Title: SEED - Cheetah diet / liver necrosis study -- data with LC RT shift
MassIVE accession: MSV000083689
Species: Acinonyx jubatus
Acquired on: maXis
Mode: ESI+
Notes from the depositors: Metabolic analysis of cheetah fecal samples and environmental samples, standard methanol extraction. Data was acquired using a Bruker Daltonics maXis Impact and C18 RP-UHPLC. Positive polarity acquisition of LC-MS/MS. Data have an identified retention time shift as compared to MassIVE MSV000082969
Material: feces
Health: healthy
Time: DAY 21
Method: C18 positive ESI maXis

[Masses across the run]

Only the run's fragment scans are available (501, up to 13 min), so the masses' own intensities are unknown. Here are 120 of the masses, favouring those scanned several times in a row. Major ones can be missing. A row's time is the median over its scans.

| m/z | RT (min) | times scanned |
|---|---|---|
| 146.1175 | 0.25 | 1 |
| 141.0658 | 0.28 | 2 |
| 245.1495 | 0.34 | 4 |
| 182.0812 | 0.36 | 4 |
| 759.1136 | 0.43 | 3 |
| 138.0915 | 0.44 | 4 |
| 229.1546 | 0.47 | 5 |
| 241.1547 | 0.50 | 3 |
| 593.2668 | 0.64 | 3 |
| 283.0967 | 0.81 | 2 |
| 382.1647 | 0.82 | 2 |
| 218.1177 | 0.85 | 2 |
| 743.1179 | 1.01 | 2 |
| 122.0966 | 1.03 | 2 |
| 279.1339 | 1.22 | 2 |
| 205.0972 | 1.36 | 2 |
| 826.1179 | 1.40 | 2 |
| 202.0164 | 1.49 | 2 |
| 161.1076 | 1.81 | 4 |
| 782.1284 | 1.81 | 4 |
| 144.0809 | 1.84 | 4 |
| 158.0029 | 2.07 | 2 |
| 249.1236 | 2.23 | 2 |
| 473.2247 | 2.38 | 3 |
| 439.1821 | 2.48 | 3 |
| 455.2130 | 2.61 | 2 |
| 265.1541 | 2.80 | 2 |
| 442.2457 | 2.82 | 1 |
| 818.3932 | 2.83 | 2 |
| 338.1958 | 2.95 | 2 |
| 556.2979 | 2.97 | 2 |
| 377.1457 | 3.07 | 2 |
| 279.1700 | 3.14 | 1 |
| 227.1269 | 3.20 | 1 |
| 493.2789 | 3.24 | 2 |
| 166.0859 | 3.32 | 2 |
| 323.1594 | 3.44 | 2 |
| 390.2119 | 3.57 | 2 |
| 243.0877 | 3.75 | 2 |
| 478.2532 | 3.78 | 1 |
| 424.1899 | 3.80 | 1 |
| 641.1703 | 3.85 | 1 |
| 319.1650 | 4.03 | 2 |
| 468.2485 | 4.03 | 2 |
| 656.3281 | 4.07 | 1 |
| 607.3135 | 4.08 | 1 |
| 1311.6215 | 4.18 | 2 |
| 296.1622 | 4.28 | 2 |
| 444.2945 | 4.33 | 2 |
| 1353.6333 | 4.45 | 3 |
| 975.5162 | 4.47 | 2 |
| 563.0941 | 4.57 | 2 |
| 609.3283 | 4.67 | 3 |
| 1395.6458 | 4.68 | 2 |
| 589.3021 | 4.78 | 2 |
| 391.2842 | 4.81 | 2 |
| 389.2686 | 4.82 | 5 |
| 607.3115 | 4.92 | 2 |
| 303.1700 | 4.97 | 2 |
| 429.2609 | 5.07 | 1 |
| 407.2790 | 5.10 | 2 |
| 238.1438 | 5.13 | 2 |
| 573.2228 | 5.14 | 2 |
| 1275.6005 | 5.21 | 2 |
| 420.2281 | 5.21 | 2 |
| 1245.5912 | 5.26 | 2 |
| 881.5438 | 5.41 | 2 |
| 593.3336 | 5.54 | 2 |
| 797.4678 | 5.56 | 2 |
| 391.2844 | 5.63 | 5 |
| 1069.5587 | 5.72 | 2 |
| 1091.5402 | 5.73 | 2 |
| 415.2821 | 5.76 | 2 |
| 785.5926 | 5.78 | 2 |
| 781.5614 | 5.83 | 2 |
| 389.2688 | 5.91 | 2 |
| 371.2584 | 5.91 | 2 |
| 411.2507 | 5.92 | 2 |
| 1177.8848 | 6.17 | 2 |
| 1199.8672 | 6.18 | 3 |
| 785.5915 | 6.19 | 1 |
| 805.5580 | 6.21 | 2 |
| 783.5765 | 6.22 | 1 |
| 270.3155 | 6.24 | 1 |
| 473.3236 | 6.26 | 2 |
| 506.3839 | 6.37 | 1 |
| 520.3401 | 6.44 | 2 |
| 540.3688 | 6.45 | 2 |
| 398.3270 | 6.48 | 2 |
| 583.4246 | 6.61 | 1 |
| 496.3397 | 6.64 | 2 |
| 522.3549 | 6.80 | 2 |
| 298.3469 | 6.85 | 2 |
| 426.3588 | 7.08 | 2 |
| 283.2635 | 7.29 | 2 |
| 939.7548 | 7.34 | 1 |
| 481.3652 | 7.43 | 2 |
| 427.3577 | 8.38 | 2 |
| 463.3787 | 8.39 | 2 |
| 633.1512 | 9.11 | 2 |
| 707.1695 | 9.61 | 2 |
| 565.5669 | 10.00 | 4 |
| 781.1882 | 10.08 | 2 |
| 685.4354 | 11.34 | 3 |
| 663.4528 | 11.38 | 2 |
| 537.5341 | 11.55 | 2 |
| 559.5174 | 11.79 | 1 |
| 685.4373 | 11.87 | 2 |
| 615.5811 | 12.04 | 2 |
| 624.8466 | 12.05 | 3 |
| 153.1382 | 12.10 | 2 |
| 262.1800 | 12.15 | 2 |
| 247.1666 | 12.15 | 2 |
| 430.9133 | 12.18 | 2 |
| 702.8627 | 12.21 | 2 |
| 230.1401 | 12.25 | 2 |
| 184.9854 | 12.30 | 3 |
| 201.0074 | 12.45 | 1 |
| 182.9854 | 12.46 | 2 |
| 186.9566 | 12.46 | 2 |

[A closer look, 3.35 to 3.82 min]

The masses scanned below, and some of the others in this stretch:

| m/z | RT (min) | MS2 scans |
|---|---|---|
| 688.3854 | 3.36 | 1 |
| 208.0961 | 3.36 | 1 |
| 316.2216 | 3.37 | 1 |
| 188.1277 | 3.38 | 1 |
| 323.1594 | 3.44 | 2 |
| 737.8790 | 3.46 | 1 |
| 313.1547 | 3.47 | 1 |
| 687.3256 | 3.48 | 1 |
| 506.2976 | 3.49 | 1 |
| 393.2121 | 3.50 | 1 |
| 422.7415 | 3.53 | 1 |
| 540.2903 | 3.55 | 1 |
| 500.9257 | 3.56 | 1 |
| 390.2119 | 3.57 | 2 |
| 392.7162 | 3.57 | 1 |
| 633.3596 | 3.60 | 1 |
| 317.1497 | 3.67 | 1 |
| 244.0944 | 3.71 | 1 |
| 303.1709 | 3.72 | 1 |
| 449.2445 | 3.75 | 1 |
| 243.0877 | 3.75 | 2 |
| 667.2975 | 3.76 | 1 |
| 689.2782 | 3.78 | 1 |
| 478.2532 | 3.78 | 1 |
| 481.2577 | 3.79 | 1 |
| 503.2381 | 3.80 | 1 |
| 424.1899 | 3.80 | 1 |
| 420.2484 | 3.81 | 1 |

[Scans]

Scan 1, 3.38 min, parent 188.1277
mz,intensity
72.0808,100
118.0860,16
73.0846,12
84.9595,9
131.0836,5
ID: C9H18NO3+; most likely C9H17NO3 as [M+H]+. No structure assigned.
Annotated peaks: 118.0860: C5H12NO2+ (loss of C4H6O); 72.0808: C4H10N+

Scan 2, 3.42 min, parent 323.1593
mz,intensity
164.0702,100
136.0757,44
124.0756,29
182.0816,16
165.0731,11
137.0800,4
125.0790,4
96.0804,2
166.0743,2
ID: Tentative composition C16H23N2O5+.
Annotated peaks: 182.0816: C9H12NO3+; 164.0702: C9H10NO2+; 136.0757: C8H10NO+; 124.0756: C7H10NO+

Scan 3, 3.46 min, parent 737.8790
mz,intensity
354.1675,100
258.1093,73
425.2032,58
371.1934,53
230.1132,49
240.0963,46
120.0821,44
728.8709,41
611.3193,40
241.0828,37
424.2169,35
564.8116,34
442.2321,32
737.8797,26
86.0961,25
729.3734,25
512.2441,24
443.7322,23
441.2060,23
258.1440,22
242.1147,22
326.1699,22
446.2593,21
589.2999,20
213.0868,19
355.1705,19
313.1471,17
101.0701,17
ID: Low-mass fragments fit 86.0961 C5H12N+. Possible markers: 86.0961 (leucine or isoleucine immonium). Formula: undetermined. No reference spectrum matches.

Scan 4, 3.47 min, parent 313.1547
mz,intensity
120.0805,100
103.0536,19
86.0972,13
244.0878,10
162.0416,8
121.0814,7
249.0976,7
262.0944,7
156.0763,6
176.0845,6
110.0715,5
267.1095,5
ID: Likely Phe-Phe, NC(Cc1ccccc1)C(=O)NC(Cc1ccccc1)C(=O)O or a close isomer (C18H20N2O3, [M+H]+). Likely class: Carboxylic acids and derivatives.
Annotated peaks: 244.0878: C18H12O+•; 120.0805: C8H10N+; 103.0536: C8H7+; 86.0972: C5H12N+

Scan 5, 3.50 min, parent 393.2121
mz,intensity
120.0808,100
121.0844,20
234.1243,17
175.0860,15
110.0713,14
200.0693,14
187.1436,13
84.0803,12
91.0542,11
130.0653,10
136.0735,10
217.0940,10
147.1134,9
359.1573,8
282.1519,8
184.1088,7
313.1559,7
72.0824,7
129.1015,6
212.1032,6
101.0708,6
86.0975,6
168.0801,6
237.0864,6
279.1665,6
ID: Tentative composition C19H29N4O5+.
Annotated peaks: 313.1559: C18H21N2O3+; 279.1665: C10H23N4O5+; 237.0864: C11H13N2O4+; 234.1243: C12H16N3O2+; 217.0940: C7H13N4O4+; 212.1032: C9H14N3O3+; 200.0693: C10H8N4O+•; 187.1436: C9H19N2O2+; 184.1088: C8H14N3O2+; 175.0860: C10H11N2O+; 168.0801: C12H10N+; 147.1134: C6H15N2O2+; 130.0653: C9H8N+; 129.1015: C6H13N2O+; 120.0808: C8H10N+; 110.0713: C5H8N3+; 101.0708: C4H9N2O+; 91.0542: C7H7+; 84.0803: C5H10N+
Chance of each structure for C19H28N4O5 [M+H]+: 0.13 Phe-Asn-Ile, CCC(C)C(NC(=O)C(CC(N)=O)NC(=O)C(N)Cc1ccccc1)C(=O)O; 0.09 Phe-Asn-Leu, CC(C)CC(NC(=O)C(CC(N)=O)NC(=O)C(N)Cc1ccccc1)C(=O)O; 0.06 Asn-Phe-Leu, CC(C)CC(NC(=O)C(Cc1ccccc1)NC(=O)C(N)CC(N)=O)C(=O)O; 0.06 CC(C)CC(NC(=O)C(Cc1ccccc1)NC(=O)CNC(=O)CN)C(=O)O; 0.06 Asn-Phe-Ile, CCC(C)C(NC(=O)C(Cc1ccccc1)NC(=O)C(N)CC(N)=O)C(=O)O; 0.60 something else

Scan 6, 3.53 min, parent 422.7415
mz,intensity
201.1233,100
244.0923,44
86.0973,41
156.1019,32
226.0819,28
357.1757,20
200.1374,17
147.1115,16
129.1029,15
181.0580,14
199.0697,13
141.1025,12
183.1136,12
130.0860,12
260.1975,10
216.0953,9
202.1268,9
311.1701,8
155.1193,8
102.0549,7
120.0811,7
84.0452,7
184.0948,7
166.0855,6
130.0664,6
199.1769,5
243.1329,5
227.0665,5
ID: Low-mass fragments fit 156.1019 C8H14NO2+, 141.1025 C7H13N2O+, 129.1029 C6H13N2O+, 120.0811 C8H10N+, 102.0549 C4H8NO2+, 84.0452 C4H6NO+. Formula: undetermined. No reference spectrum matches.

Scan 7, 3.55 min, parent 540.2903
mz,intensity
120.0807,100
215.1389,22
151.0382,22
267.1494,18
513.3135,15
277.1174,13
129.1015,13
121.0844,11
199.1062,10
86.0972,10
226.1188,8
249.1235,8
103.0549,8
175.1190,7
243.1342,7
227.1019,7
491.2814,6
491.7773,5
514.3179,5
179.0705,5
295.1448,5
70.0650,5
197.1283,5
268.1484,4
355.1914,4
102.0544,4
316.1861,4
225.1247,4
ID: Low-mass fragments fit 120.0807 C8H10N+, 103.0549 C8H7+, 86.0972 C5H12N+. Possible markers: 120.0807 (phenylalanine immonium). Formula: undetermined. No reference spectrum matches.

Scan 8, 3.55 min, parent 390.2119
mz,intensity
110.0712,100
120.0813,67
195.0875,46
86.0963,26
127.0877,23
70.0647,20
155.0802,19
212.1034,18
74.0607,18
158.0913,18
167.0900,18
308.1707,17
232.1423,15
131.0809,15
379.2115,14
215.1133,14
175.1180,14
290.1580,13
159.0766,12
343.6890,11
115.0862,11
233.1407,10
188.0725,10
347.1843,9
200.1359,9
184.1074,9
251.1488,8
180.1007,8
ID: Low-mass fragments fit 159.0766 C6H11N2O3+, 131.0809 C5H11N2O2+, 120.0813 C8H10N+, 115.0862 C5H11N2O+, 110.0712 C5H8N3+, 86.0963 C5H12N+, 74.0607 C3H8NO+, 70.0647 C4H8N+. Possible markers: 120.0813 (phenylalanine immonium), 110.0712 (histidine immonium), 86.0963 (leucine or isoleucine immonium). Formula: undetermined. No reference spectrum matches.

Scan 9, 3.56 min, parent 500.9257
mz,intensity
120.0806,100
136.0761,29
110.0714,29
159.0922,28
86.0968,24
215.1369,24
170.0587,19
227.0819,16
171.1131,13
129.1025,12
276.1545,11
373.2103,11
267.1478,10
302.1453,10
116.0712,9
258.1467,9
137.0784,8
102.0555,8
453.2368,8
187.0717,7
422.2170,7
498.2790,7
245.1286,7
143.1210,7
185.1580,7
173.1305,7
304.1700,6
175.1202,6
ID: Low-mass fragments fit 171.1131 C8H15N2O2+, 159.0922 C10H11N2+, 136.0761 C8H10NO+, 129.1025 C6H13N2O+, 120.0806 C8H10N+, 116.0712 C5H10NO2+, 110.0714 C5H8N3+, 102.0555 C4H8NO2+, 86.0968 C5H12N+. Possible markers: 159.0922 (tryptophan immonium), 136.0761 (tyrosine immonium), 120.0806 (phenylalanine immonium). Formula: undetermined. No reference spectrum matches.

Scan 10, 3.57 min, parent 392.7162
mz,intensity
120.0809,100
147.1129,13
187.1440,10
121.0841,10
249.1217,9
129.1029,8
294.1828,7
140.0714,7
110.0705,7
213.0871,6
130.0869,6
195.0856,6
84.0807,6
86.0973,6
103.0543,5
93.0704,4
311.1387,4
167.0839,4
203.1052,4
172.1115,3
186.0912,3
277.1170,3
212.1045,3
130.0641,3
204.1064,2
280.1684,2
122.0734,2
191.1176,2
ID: Low-mass fragments fit 147.1129 C6H15N2O2+, 140.0714 C7H10NO2+, 130.0869 C6H12NO2+, 129.1029 C6H13N2O+, 120.0809 C8H10N+, 103.0543 C8H7+, 84.0807 C5H10N+. Possible markers: 120.0809 (phenylalanine immonium). Formula: undetermined. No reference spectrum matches.

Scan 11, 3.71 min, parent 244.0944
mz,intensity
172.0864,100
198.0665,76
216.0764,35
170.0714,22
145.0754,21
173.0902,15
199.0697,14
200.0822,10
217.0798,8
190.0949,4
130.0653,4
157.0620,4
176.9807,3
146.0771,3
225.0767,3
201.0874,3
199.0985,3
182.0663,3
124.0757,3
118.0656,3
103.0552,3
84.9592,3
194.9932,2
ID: Low-mass fragments fit 172.0864 C10H10N3+, 170.0714 C10H8N3+. Formula: undetermined. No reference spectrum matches.

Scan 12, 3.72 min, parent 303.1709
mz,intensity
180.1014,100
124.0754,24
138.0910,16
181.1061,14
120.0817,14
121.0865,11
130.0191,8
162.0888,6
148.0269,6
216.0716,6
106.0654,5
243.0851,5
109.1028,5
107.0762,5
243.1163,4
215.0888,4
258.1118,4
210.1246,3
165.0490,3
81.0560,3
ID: Tentative composition C17H23N2O3+.
Annotated peaks: 180.1014: C10H14NO2+; 138.0910: C8H12NO+; 124.0754: C7H10NO+; 121.0865: C5H13O3+; 120.0817: C8H10N+; 106.0654: C7H8N+

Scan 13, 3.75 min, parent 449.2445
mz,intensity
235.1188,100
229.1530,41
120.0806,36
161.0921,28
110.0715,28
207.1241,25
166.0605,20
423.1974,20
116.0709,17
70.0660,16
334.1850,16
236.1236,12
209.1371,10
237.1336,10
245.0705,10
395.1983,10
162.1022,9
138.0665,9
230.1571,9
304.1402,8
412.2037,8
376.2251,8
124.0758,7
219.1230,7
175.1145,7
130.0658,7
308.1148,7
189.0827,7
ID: Likely magnesium adduct ion: MgC17H37N4O8+.

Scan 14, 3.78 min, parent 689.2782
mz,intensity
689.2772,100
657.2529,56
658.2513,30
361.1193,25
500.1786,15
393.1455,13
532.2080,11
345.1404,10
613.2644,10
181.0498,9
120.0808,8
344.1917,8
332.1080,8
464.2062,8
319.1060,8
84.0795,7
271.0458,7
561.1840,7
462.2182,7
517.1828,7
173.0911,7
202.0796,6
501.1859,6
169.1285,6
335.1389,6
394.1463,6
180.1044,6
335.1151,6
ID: C34H42N4NaO10+; most likely C34H42N4O10 as [M+Na]+. No structure assigned. Likely class: Tetrapyrroles and derivatives. Another ion of the same compound would help confirm this.
Annotated peaks: 689.2772: C34H42N4NaO10+ precursor; 657.2529: C33H38N4NaO9+ (loss of CH4O); 561.1840: C28H30N2NaO9+; 500.1786: C26H27N3NaO6+; 344.1917: C13H30NO9+; 335.1389: C20H19N2O3+; 319.1060: C17H16N2NaO3+; 202.0796: C5H13N3NaO4+; 181.0498: C9H9O4+; 120.0808: C8H10N+

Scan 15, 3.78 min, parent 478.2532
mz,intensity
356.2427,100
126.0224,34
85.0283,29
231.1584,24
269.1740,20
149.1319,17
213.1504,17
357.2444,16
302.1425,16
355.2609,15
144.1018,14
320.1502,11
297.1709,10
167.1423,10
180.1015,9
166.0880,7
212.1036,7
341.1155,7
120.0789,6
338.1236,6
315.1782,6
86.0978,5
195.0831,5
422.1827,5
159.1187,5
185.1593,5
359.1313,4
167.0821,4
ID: Tentative composition C22H37N3NaO7+. Another ion of the same compound would help confirm this.
Annotated peaks: 356.2427: C19H34NO5+; 355.2609: C19H35N2O4+; 338.1236: C16H20NO7+; 320.1502: C17H22NO5+; 315.1782: C14H28NaO6+; 297.1709: C16H25O5+; 269.1740: C15H25O4+; 231.1584: C12H23O4+; 213.1504: C15H19N+•; 212.1036: C9H14N3O3+; 180.1015: C10H14NO2+; 167.1423: C11H19O+; 167.0821: C8H11N2O2+; 149.1319: C11H17+; 144.1018: C7H14NO2+; 120.0789: C6H11NNa+; 85.0283: C4H5O2+

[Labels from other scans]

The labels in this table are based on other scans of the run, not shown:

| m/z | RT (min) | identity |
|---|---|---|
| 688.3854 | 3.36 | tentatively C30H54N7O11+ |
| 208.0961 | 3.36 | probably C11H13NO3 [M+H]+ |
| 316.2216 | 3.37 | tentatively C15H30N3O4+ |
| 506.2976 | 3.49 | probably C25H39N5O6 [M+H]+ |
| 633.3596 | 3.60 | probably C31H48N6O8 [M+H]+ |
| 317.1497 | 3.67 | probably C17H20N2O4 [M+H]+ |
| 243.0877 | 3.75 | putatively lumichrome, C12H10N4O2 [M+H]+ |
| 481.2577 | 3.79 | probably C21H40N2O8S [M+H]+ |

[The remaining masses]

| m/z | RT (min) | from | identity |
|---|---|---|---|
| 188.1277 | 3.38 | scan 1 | probably C9H17NO3 [M+H]+ |
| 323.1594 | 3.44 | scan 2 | tentatively C16H23N2O5+ |
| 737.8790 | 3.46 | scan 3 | unknown |
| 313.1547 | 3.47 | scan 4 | likely Phe-Phe or an isomer, C18H20N2O3 [M+H]+ |
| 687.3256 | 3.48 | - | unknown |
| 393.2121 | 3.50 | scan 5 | tentatively C19H29N4O5+ |
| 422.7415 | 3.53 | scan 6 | unknown |
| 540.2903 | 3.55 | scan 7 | unknown |
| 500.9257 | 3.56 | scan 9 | unknown |
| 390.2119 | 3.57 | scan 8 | unknown |
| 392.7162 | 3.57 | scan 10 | unknown |
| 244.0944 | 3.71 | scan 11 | unknown |
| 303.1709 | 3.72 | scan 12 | tentatively C17H23N2O3+ |
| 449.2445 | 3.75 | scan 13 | probably a magnesium adduct ion |
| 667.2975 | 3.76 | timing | probably [M+H]+ of the molecule that gives 689.2782 (C34H42N4O10) |
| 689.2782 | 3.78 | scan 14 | probably C34H42N4O10 [M+Na]+ |
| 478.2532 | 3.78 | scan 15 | tentatively C22H37N3NaO7+ |
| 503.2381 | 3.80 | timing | probably [M+Na]+ of the molecule that gives 481.2577 (C21H40N2O8S) |
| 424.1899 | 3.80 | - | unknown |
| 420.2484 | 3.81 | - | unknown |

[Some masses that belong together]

- At 3.78 min, 2 masses probably come from one molecule, C34H42N4O10: 689.2782 [M+Na]+ and 667.2975 [M+H]+.
- At 3.79 min, 2 masses probably come from one molecule, C21H40N2O8S: 481.2577 [M+H]+ and 503.2381 [M+Na]+.